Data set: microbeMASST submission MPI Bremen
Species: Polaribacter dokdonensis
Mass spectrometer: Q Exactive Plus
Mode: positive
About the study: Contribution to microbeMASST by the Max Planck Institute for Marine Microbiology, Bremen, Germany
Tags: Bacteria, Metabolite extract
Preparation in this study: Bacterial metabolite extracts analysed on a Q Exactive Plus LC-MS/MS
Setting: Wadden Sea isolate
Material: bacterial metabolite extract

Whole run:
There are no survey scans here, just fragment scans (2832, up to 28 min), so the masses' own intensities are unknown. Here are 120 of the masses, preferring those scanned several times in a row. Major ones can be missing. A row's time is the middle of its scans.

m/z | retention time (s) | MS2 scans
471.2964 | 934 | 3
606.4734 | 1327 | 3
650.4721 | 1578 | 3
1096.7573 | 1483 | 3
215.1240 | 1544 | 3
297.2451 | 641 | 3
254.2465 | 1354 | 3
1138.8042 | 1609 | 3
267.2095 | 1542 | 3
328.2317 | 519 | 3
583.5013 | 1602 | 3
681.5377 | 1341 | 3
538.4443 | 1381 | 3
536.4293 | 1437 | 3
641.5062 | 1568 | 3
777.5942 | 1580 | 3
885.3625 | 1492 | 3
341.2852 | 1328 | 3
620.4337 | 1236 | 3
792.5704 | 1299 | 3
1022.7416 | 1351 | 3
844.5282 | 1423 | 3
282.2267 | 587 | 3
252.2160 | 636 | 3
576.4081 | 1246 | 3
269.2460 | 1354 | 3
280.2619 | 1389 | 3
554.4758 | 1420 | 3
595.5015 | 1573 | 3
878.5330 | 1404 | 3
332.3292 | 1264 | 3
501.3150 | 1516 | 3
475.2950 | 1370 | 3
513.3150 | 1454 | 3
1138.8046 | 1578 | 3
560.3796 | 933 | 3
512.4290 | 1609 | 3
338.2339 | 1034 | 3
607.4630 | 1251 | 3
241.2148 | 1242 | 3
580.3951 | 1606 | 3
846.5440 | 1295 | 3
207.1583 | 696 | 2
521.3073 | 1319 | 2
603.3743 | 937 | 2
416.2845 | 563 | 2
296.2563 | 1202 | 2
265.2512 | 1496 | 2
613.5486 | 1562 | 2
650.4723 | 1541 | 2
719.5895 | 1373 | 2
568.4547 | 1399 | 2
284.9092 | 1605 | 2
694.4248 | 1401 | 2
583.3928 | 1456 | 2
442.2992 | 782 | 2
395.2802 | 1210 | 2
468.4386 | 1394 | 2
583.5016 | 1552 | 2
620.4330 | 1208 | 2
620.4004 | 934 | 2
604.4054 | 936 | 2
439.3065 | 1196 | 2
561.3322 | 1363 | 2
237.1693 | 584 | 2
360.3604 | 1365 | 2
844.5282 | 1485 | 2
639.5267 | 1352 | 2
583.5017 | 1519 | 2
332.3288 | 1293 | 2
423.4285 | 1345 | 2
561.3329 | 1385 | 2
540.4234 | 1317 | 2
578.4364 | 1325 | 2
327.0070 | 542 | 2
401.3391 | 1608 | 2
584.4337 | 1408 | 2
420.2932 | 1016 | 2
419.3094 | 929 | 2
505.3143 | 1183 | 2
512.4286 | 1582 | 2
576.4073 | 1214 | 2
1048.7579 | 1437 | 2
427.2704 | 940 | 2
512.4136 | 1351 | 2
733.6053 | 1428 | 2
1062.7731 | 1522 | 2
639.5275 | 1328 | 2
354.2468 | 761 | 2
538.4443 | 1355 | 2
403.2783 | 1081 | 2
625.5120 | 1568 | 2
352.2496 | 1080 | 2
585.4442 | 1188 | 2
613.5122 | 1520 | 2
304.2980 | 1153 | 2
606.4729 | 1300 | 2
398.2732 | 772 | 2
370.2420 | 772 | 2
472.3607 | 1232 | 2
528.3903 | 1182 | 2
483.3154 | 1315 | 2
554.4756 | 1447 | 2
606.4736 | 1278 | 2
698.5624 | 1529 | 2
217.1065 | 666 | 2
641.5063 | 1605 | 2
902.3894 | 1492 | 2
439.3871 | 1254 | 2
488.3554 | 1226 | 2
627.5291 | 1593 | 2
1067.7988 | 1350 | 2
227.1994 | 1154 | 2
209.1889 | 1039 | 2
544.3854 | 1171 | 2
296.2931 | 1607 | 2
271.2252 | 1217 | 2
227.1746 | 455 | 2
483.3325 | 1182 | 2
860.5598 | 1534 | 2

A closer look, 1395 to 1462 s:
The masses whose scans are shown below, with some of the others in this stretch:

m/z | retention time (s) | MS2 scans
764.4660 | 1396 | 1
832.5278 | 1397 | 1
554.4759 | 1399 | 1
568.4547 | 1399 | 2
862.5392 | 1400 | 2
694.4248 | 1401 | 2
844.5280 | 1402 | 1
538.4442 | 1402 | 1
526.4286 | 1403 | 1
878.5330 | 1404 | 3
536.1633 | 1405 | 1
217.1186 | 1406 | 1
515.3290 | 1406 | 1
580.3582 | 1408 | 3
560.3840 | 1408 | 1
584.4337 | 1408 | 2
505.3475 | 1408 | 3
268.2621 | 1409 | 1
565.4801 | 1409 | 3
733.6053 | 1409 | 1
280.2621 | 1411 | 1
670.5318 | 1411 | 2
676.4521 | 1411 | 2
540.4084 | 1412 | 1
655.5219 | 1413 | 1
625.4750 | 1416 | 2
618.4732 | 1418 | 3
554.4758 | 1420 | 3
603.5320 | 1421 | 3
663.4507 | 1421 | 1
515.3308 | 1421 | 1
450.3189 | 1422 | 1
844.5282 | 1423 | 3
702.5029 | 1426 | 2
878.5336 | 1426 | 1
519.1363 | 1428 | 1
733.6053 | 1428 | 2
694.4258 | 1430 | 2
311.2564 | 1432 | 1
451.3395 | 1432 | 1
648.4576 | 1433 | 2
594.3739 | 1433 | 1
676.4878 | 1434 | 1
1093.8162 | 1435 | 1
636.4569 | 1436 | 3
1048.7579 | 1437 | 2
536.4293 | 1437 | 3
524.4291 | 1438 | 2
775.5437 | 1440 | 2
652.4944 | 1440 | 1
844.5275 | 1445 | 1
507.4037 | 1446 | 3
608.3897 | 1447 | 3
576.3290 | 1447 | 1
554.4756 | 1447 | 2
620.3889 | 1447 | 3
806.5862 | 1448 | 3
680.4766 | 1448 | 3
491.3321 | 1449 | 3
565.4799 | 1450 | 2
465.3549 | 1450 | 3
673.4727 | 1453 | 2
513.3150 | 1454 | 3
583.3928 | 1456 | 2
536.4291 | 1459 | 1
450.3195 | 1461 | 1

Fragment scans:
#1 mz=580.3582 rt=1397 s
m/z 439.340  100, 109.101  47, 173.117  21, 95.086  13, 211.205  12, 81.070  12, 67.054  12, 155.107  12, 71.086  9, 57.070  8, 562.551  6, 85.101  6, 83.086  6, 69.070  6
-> Composition C28H55NO9P+; not identified further. Confidence 1.00.
Assigned peaks:
57.070 C4H9+
67.054 C5H7+
69.070 C5H9+
71.086 C5H11+
81.070 C6H9+
83.086 C6H11+
85.101 C6H13+
95.086 C7H11+
109.101 C8H13+
155.107 C9H15O2+
173.117 C9H17O3+
211.205 C14H27O+
439.340 C26H47O5+

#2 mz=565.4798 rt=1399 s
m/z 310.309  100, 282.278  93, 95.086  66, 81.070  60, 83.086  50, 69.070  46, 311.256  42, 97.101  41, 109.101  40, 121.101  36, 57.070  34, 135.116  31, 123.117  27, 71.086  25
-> Composition C35H65O5+; not identified further. Confidence 0.92. Likely class: Glycerolipids.
Assigned peaks:
57.070 C4H9+
69.070 C5H9+
71.086 C5H11+
81.070 C6H9+
83.086 C6H11+
95.086 C7H11+
97.101 C7H13+
109.101 C8H13+
121.101 C9H13+
123.117 C9H15+
135.116 C10H15+

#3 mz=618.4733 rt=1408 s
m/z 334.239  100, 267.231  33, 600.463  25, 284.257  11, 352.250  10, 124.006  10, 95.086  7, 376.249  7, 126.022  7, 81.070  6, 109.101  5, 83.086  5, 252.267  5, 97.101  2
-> C34H68NO6S+; most likely C34H67NO6S as [M+H]+. No structure assigned. Confidence 0.93.
Chance of each structure for C34H67NO6S [M+H]+:
CC(C)CCCCCCCCCCCC(=O)CC(=O)NC(CS(=O)(=O)O)C(O)CCCCCCCCCCCC(C)C (in silico) (0.10)
none of these (0.90)
Assigned peaks:
81.070 C6H9+
83.086 C6H11+
95.086 C7H11+
109.101 C8H13+
124.006 C2H6NO3S+
126.022 C2H8NO3S+
252.267 C17H34N+
267.231 C17H31O2+
334.239 C17H36NO3S+
352.250 C17H38NO4S+

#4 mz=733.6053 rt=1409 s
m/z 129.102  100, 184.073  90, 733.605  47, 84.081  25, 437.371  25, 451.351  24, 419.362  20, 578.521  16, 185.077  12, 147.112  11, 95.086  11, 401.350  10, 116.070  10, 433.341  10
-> Fragments with one fitting formula: 147.112 C6H15N2O2+, 129.102 C6H13N2O+, 116.070 C5H10NO2+, 95.086 C7H11+, 84.081 C5H10N+. No formula scored well. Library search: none.

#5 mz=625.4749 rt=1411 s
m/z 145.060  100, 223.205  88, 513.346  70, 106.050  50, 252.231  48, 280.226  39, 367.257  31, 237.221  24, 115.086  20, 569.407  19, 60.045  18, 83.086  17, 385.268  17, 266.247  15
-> C35H65N2O7+; most likely C35H64N2O7 as [M+H]+. No structure assigned. Confidence 0.97. Likely class: Carboxylic acids and derivatives.
Chance of each structure for C35H64N2O7 [M+H]+:
CC(C)CCCCCCCC=CCCC(=O)OC(CCCCCCCCCC(C)C)CC(=O)NCC(=O)NC(CO)C(=O)O (in silico) (0.06)
CCCCCC=CCCCCCCCC(=O)OC(CCCCCCC)CCCCCCC(=O)NCC(=O)NC(CO)C(=O)O (0.05)
none of these (0.89)
Assigned peaks:
60.045 C2H6NO+
83.086 C6H11+
106.050 C3H8NO3+
115.086 C5H11N2O+
145.060 C5H9N2O3+
223.205 C15H27O+
237.221 C16H29O+
252.231 C16H30NO+
266.247 C17H32NO+
367.257 C20H35N2O4+
385.268 C20H37N2O5+

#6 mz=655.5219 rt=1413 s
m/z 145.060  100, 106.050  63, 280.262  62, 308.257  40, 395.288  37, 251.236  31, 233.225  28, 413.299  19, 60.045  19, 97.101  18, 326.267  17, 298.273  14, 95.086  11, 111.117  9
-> C37H71N2O7+; most likely C37H70N2O7 as [M+H]+. No structure assigned. Confidence 1.00.
Assigned peaks:
60.045 C2H6NO+
95.086 C7H11+
97.101 C7H13+
106.050 C3H8NO3+
111.117 C8H15+
145.060 C5H9N2O3+
233.225 C17H29+
251.236 C17H31O+
280.262 C18H34NO+
298.273 C18H36NO2+
326.267 C19H36NO3+
395.288 C22H39N2O4+
413.299 C22H41N2O5+

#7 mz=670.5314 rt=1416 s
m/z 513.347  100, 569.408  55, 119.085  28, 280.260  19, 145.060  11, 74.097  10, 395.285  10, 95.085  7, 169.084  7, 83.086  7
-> Composition C37H72N3O7+; not identified further. This scan alone may not settle the call.

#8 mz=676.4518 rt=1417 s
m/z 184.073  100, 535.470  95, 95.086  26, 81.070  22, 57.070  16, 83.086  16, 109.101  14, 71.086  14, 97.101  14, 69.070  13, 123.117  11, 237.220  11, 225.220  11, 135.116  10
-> Tentative formulas, best first: C35H67NO9P+ 0.59. Under C35H67NO9P+: assigned product ions: 535.470 C34H63O4+, 237.220 C16H29O+, 225.220 C15H29O+, 184.073 C5H15NO4P+, 135.116 C10H15+, 123.117 C9H15+, 109.101 C8H13+, 97.101 C7H13+, 95.086 C7H11+, 83.086 C6H11+, 81.070 C6H9+, 71.086 C5H11+, 69.070 C5H9+, 57.070 C4H9+. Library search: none.

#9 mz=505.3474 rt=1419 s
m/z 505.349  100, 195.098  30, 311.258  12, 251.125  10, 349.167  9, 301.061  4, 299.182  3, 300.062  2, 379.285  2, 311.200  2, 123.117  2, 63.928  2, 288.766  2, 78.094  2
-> C28H50NaO6+; most likely C28H50O6 as [M+Na]+. No structure assigned. Confidence 0.79. Likely class: Glycerolipids.
Assigned peaks:
123.117 C9H15+
195.098 C9H16NaO3+
251.125 C12H20NaO4+
299.182 C14H28NaO5+
311.258 C19H35O3+
379.285 C23H39O4+
505.349 precursor

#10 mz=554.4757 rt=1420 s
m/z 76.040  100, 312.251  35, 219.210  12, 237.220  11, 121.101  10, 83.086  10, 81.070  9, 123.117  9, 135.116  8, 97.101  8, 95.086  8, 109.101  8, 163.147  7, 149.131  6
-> C33H64NO5+; most likely C33H63NO5 as [M+H]+. No structure assigned. Confidence 1.00.
Chance of each structure for C33H63NO5 [M+H]+:
Topostin B-553, CCCCCCCCCCCCCC(CC(=O)NCC(=O)O)OC(=O)CCCCCCCCCCCC(C)C (0.15)
CC(C)CCCCCCCCCCCC(=O)OC(CCCCCCCCCCC(C)C)CC(=O)NCC(=O)O (0.12)
none of these (0.73)
Assigned peaks:
76.040 C2H6NO2+
81.070 C6H9+
83.086 C6H11+
95.086 C7H11+
97.101 C7H13+
109.101 C8H13+
121.101 C9H13+
123.117 C9H15+
135.116 C10H15+
149.131 C11H17+
163.147 C12H19+
219.210 C16H27+
237.220 C16H29O+

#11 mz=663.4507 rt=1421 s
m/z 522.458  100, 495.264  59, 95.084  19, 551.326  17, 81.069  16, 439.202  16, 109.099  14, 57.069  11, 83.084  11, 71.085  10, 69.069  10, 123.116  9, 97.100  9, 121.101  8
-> Composition C42H64O4P+; not identified further. This scan alone may not settle the call.

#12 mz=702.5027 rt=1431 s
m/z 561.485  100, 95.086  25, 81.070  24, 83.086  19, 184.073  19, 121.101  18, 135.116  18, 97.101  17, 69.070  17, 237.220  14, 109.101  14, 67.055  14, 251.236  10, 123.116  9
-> Composition C38H73NO8P+; not identified further. Confidence 1.00.
Assigned peaks:
67.055 C5H7+
69.070 C5H9+
81.070 C6H9+
83.086 C6H11+
95.086 C7H11+
97.101 C7H13+
109.101 C8H13+
121.101 C9H13+
123.116 C9H15+
135.116 C10H15+
184.073 C5H15NO4P+
237.220 C16H29O+
251.236 C17H31O+
561.485 C36H65O4+

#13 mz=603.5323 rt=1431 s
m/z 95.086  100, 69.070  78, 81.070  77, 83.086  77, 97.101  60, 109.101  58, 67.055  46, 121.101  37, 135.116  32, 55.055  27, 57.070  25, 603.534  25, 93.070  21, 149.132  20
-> Composition C39H71O4+; not identified further. Confidence 1.00. Likely class: Glycerolipids.
Assigned peaks:
55.055 C4H7+
57.070 C4H9+
67.055 C5H7+
69.070 C5H9+
81.070 C6H9+
83.086 C6H11+
93.070 C7H9+
95.086 C7H11+
97.101 C7H13+
109.101 C8H13+
121.101 C9H13+
135.116 C10H15+
149.132 C11H17+
603.534 precursor

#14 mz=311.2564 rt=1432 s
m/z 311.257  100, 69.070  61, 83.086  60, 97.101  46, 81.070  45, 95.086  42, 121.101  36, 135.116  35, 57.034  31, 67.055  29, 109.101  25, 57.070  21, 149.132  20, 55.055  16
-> Composition C19H35O3+; not identified further. Confidence 1.00.
Assigned peaks:
55.055 C4H7+
57.034 C3H5O+
57.070 C4H9+
67.055 C5H7+
69.070 C5H9+
81.070 C6H9+
83.086 C6H11+
95.086 C7H11+
97.101 C7H13+
109.101 C8H13+
121.101 C9H13+
135.116 C10H15+
149.132 C11H17+
311.257 precursor

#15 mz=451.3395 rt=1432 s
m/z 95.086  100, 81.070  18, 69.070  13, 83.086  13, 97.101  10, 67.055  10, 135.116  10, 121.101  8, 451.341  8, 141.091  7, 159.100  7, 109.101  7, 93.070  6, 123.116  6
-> Composition C27H47O5+; not identified further. Possibly formed in the source. Confidence 0.96.
Assigned peaks:
67.055 C5H7+
69.070 C5H9+
81.070 C6H9+
83.086 C6H11+
93.070 C7H9+
95.086 C7H11+
97.101 C7H13+
109.101 C8H13+
121.101 C9H13+
123.116 C9H15+
135.116 C10H15+
141.091 C8H13O2+
451.341 precursor

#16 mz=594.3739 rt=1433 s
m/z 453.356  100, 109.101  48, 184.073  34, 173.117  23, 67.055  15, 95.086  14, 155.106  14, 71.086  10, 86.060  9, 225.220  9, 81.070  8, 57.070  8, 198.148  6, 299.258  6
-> Composition C29H57NO9P+; not identified further. Confidence 0.99.
Assigned peaks:
57.070 C4H9+
67.055 C5H7+
71.086 C5H11+
81.070 C6H9+
86.060 C4H8NO+
95.086 C7H11+
109.101 C8H13+
155.106 C9H15O2+
173.117 C9H17O3+
184.073 C5H15NO4P+
198.148 C11H20NO2+
225.220 C15H29O+
299.258 C18H35O3+
453.356 C27H49O5+

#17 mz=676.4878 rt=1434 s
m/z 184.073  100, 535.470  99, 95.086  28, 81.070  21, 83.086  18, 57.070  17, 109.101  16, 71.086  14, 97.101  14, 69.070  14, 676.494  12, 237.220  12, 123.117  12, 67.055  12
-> Composition C36H71NO8P+; not identified further. Confidence 1.00. Likely class: Glycerophospholipids.
Assigned peaks:
57.070 C4H9+
67.055 C5H7+
69.070 C5H9+
71.086 C5H11+
81.070 C6H9+
83.086 C6H11+
95.086 C7H11+
97.101 C7H13+
109.101 C8H13+
123.117 C9H15+
184.073 C5H15NO4P+
237.220 C16H29O+
535.470 C34H63O4+
676.494 precursor

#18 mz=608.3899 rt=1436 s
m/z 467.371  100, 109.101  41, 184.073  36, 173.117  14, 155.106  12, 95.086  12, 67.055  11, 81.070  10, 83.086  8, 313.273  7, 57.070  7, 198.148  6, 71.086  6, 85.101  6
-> Composition C30H59NO9P+; not identified further. Confidence 0.99.
Assigned peaks:
57.070 C4H9+
67.055 C5H7+
71.086 C5H11+
81.070 C6H9+
83.086 C6H11+
85.101 C6H13+
95.086 C7H11+
109.101 C8H13+
155.106 C9H15O2+
173.117 C9H17O3+
184.073 C5H15NO4P+
198.148 C11H20NO2+
313.273 C19H37O3+
467.371 C28H51O5+

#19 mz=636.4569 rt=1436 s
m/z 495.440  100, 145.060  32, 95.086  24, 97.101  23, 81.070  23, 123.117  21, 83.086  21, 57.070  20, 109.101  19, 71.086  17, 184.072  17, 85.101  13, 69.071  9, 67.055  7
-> Composition C33H67NO8P+; not identified further. Confidence 1.00.
Assigned peaks:
57.070 C4H9+
67.055 C5H7+
69.071 C5H9+
71.086 C5H11+
81.070 C6H9+
83.086 C6H11+
85.101 C6H13+
95.086 C7H11+
97.101 C7H13+
109.101 C8H13+
123.117 C9H15+
184.072 C5H15NO4P+
495.440 C31H59O4+

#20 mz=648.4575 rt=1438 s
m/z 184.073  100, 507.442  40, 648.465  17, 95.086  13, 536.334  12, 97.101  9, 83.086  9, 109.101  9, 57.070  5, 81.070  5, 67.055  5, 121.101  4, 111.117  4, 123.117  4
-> Composition C34H67NO8P+; not identified further. Confidence 1.00.
Assigned peaks:
57.070 C4H9+
67.055 C5H7+
81.070 C6H9+
83.086 C6H11+
95.086 C7H11+
97.101 C7H13+
109.101 C8H13+
111.117 C8H15+
121.101 C9H13+
184.073 C5H15NO4P+
507.442 C32H59O4+
536.334 C26H51NO8P+
648.465 precursor

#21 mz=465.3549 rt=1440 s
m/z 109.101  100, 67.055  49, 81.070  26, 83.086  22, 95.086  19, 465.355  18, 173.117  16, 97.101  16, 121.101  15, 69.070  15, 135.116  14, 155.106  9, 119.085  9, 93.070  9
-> The ion is best explained as C28H49O5+.
Assigned peaks:
67.055 C5H7+
69.070 C5H9+
81.070 C6H9+
83.086 C6H11+
93.070 C7H9+
95.086 C7H11+
97.101 C7H13+
109.101 C8H13+
119.085 C9H11+
121.101 C9H13+
135.116 C10H15+
155.106 C9H15O2+
173.117 C9H17O3+
465.355 precursor

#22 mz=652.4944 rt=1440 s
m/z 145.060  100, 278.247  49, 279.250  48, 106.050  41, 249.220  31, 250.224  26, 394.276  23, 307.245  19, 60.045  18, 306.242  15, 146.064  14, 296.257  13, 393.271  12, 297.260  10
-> C37H67N2O7+; most likely C37H66N2O7 as [M+H]+. No structure assigned. Confidence 0.85. Likely class: Carboxylic acids and derivatives. What was isolated is the M+1 isotope of that ion.

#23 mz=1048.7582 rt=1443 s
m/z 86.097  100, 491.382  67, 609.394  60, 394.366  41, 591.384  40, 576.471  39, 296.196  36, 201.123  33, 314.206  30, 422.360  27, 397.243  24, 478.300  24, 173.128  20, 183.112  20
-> Fragments with one fitting formula: 86.097 C5H12N+. No formula scored well. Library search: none.

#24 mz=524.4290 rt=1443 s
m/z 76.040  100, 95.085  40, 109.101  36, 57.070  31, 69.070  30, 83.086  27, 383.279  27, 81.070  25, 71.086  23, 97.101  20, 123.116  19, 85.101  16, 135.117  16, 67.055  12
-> C31H58NO5+; most likely C31H57NO5 as [M+H]+. No structure assigned. Confidence 0.95.
Chance of each structure for C31H57NO5 [M+H]+:
CCCCC=CCCCCCCCC(=O)OC(CCCCCCC)CCCCCCC(=O)NCC(=O)O (0.22)
CCCCCC=CCCCCCCCC(=O)OC(CCCCCC)CCCCCCC(=O)NCC(=O)O (0.09)
2-[8-[(Z)-tridec-9-enoyl]oxyhexadecanoylamino]acetic acid, CCCC=CCCCCCCCC(=O)OC(CCCCCCCC)CCCCCCC(=O)NCC(=O)O (0.04)
none of these (0.65)
Assigned peaks:
57.070 C4H9+
67.055 C5H7+
69.070 C5H9+
71.086 C5H11+
76.040 C2H6NO2+
81.070 C6H9+
83.086 C6H11+
85.101 C6H13+
95.085 C7H11+
97.101 C7H13+
109.101 C8H13+
123.116 C9H15+
135.117 C10H15+
383.279 C22H39O5+

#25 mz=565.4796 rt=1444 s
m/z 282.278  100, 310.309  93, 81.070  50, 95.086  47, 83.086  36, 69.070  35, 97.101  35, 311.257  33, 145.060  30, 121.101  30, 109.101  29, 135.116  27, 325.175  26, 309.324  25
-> Composition C35H65O5+; not identified further. Confidence 0.92.
Assigned peaks:
69.070 C5H9+
81.070 C6H9+
83.086 C6H11+
95.086 C7H11+
97.101 C7H13+
109.101 C8H13+
121.101 C9H13+
135.116 C10H15+
311.257 C19H35O3+

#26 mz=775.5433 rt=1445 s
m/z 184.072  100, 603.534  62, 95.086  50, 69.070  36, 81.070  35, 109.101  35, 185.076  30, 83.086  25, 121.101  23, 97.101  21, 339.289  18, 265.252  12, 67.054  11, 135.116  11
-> Fragments with one fitting formula: 135.116 C10H15+, 121.101 C9H13+, 109.101 C8H13+, 97.101 C7H13+, 95.086 C7H11+, 83.086 C6H11+, 81.070 C6H9+, 69.070 C5H9+, 67.054 C5H7+. No formula scored well. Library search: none.

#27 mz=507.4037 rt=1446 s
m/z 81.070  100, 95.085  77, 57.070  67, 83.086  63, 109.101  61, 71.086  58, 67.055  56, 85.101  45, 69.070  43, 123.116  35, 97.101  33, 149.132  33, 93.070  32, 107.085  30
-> Tentative composition C31H55O5+.
Assigned peaks:
57.070 C4H9+
67.055 C5H7+
69.070 C5H9+
71.086 C5H11+
81.070 C6H9+
83.086 C6H11+
85.101 C6H13+
93.070 C7H9+
95.085 C7H11+
97.101 C7H13+
107.085 C8H11+
109.101 C8H13+
123.116 C9H15+
149.132 C11H17+

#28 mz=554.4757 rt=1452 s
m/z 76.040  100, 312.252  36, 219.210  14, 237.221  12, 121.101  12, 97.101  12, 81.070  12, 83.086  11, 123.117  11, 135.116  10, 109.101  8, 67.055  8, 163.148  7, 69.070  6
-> C33H64NO5+; most likely C33H63NO5 as [M+H]+. No structure assigned. Confidence 1.00.
Chance of each structure for C33H63NO5 [M+H]+:
Topostin B-553, CCCCCCCCCCCCCC(CC(=O)NCC(=O)O)OC(=O)CCCCCCCCCCCC(C)C (0.15)
CC(C)CCCCCCCCCCCC(=O)OC(CCCCCCCCCCC(C)C)CC(=O)NCC(=O)O (0.12)
none of these (0.73)
Assigned peaks:
67.055 C5H7+
69.070 C5H9+
76.040 C2H6NO2+
81.070 C6H9+
83.086 C6H11+
97.101 C7H13+
109.101 C8H13+
121.101 C9H13+
123.117 C9H15+
135.116 C10H15+
163.148 C12H19+
219.210 C16H27+
237.221 C16H29O+
312.252 C18H34NO3+

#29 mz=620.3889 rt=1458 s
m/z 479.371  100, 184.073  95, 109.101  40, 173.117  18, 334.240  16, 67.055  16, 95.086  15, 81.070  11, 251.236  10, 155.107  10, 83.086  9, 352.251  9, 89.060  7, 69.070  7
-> Tentative composition C31H59NO9P+. Confidence 0.69.
Assigned peaks:
67.055 C5H7+
69.070 C5H9+
81.070 C6H9+
83.086 C6H11+
95.086 C7H11+
109.101 C8H13+
155.107 C9H15O2+
173.117 C9H17O3+
184.073 C5H15NO4P+
251.236 C17H31O+
479.371 C29H51O5+

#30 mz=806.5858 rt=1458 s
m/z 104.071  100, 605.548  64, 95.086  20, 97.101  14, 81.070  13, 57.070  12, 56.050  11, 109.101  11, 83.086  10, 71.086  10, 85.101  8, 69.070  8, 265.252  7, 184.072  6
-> Tentatively the lipid PS 37:0 (C43H84NO10P, [M+H]+). Confidence 0.54.
Assigned peaks:
56.050 C3H6N+
57.070 C4H9+
69.070 C5H9+
71.086 C5H11+
81.070 C6H9+
83.086 C6H11+
85.101 C6H13+
95.086 C7H11+
97.101 C7H13+
104.071 C4H10NO2+
109.101 C8H13+
184.072 C5H15NO4P+
265.252 C18H33O+
605.548 C39H73O4+

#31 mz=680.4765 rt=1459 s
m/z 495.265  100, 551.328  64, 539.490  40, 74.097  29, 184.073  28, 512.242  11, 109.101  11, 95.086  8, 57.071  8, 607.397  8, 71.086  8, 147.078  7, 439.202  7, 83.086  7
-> Tentative composition C42H67NO4P+. Another ion of the same compound would help confirm this. Confidence 0.90.
Assigned peaks:
57.071 C4H9+
71.086 C5H11+
83.086 C6H11+
95.086 C7H11+
109.101 C8H13+
184.073 C5H15NO4P+
439.202 C26H32O4P+
495.265 C30H40O4P+
551.328 C34H48O4P+

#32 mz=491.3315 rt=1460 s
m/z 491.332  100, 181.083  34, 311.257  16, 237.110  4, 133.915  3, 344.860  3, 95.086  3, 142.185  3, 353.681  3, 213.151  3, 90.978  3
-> Tentative composition C27H48NaO6+.
Assigned peaks:
90.978 C3NaO2+
95.086 C7H11+
181.083 C8H14NaO3+
237.110 C11H18NaO4+
311.257 C19H35O3+
491.332 precursor

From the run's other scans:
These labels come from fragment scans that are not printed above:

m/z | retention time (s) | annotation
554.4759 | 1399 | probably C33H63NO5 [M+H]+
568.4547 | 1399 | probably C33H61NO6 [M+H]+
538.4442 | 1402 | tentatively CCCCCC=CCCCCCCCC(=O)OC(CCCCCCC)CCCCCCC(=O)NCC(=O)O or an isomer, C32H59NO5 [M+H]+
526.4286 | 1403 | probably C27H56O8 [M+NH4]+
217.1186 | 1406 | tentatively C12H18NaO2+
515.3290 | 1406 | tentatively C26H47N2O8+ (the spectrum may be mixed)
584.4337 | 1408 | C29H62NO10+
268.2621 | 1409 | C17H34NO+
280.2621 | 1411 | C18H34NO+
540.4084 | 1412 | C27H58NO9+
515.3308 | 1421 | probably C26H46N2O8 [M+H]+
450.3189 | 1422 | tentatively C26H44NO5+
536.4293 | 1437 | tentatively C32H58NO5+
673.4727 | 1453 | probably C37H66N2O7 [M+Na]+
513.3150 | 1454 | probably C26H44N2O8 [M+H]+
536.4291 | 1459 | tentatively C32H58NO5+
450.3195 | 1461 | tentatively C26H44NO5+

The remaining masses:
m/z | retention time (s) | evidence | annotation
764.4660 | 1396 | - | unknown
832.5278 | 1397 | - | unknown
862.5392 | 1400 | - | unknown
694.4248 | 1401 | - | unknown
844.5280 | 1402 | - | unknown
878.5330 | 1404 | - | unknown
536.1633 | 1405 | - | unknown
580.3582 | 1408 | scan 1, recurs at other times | C28H55NO9P+ (perhaps background, or a peak's tail)
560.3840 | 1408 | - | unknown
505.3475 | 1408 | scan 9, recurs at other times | probably C28H50O6 [M+Na]+ (perhaps background, or a peak's tail)
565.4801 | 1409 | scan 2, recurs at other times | C35H65O5+ (perhaps background, or a peak's tail)
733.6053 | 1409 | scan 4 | unknown
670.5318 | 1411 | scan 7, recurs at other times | probably C37H72N3O7+ (perhaps background, or a peak's tail)
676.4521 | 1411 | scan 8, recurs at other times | unknown (perhaps background, or a peak's tail)
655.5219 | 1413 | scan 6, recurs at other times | probably C37H70N2O7 [M+H]+ (perhaps background, or a peak's tail)
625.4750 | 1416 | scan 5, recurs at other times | probably C35H64N2O7 [M+H]+ (perhaps background, or a peak's tail)
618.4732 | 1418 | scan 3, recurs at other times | probably C34H67NO6S [M+H]+ (perhaps background, or a peak's tail)
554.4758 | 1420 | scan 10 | probably C33H63NO5 [M+H]+
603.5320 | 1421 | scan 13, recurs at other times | C39H71O4+ (perhaps background, or a peak's tail)
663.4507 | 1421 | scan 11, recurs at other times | probably C42H64O4P+ (perhaps background, or a peak's tail)
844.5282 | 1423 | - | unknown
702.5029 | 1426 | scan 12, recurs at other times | C38H73NO8P+ (perhaps background, or a peak's tail)
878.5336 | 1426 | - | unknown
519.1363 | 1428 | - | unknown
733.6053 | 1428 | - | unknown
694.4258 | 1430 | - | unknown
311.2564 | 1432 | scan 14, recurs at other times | C19H35O3+ (perhaps background, or a peak's tail)
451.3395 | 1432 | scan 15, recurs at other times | C27H47O5+ (perhaps background, or a peak's tail)
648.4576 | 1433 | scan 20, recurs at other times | C34H67NO8P+ (perhaps background, or a peak's tail)
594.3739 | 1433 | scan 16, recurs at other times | C29H57NO9P+ (perhaps background, or a peak's tail)
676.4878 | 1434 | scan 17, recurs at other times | C36H71NO8P+ (perhaps background, or a peak's tail)
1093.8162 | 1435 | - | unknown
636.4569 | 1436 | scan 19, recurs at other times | C33H67NO8P+ (perhaps background, or a peak's tail)
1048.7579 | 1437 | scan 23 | unknown
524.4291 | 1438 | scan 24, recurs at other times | probably C31H57NO5 [M+H]+ (perhaps background, or a peak's tail)
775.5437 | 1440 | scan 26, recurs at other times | unknown (perhaps background, or a peak's tail)
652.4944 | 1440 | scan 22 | perhaps an isotope peak of C37H67N2O7+
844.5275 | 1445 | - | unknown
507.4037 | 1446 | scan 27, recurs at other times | tentatively C31H55O5+ (perhaps background, or a peak's tail)
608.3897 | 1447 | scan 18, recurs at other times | C30H59NO9P+ (perhaps background, or a peak's tail)
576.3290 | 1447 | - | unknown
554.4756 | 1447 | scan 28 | probably C33H63NO5 [M+H]+
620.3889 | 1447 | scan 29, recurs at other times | tentatively C31H59NO9P+ (perhaps background, or a peak's tail)
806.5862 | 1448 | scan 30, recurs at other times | tentatively PS 37:0, C43H84NO10P [M+H]+ (perhaps background, or a peak's tail)
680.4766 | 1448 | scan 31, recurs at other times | tentatively C42H67NO4P+ (perhaps background, or a peak's tail)
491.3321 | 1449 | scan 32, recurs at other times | tentatively C27H48NaO6+ (perhaps background, or a peak's tail)
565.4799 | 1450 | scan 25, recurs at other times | C35H65O5+ (perhaps background, or a peak's tail)
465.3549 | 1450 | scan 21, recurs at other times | C28H49O5+ (perhaps background, or a peak's tail)
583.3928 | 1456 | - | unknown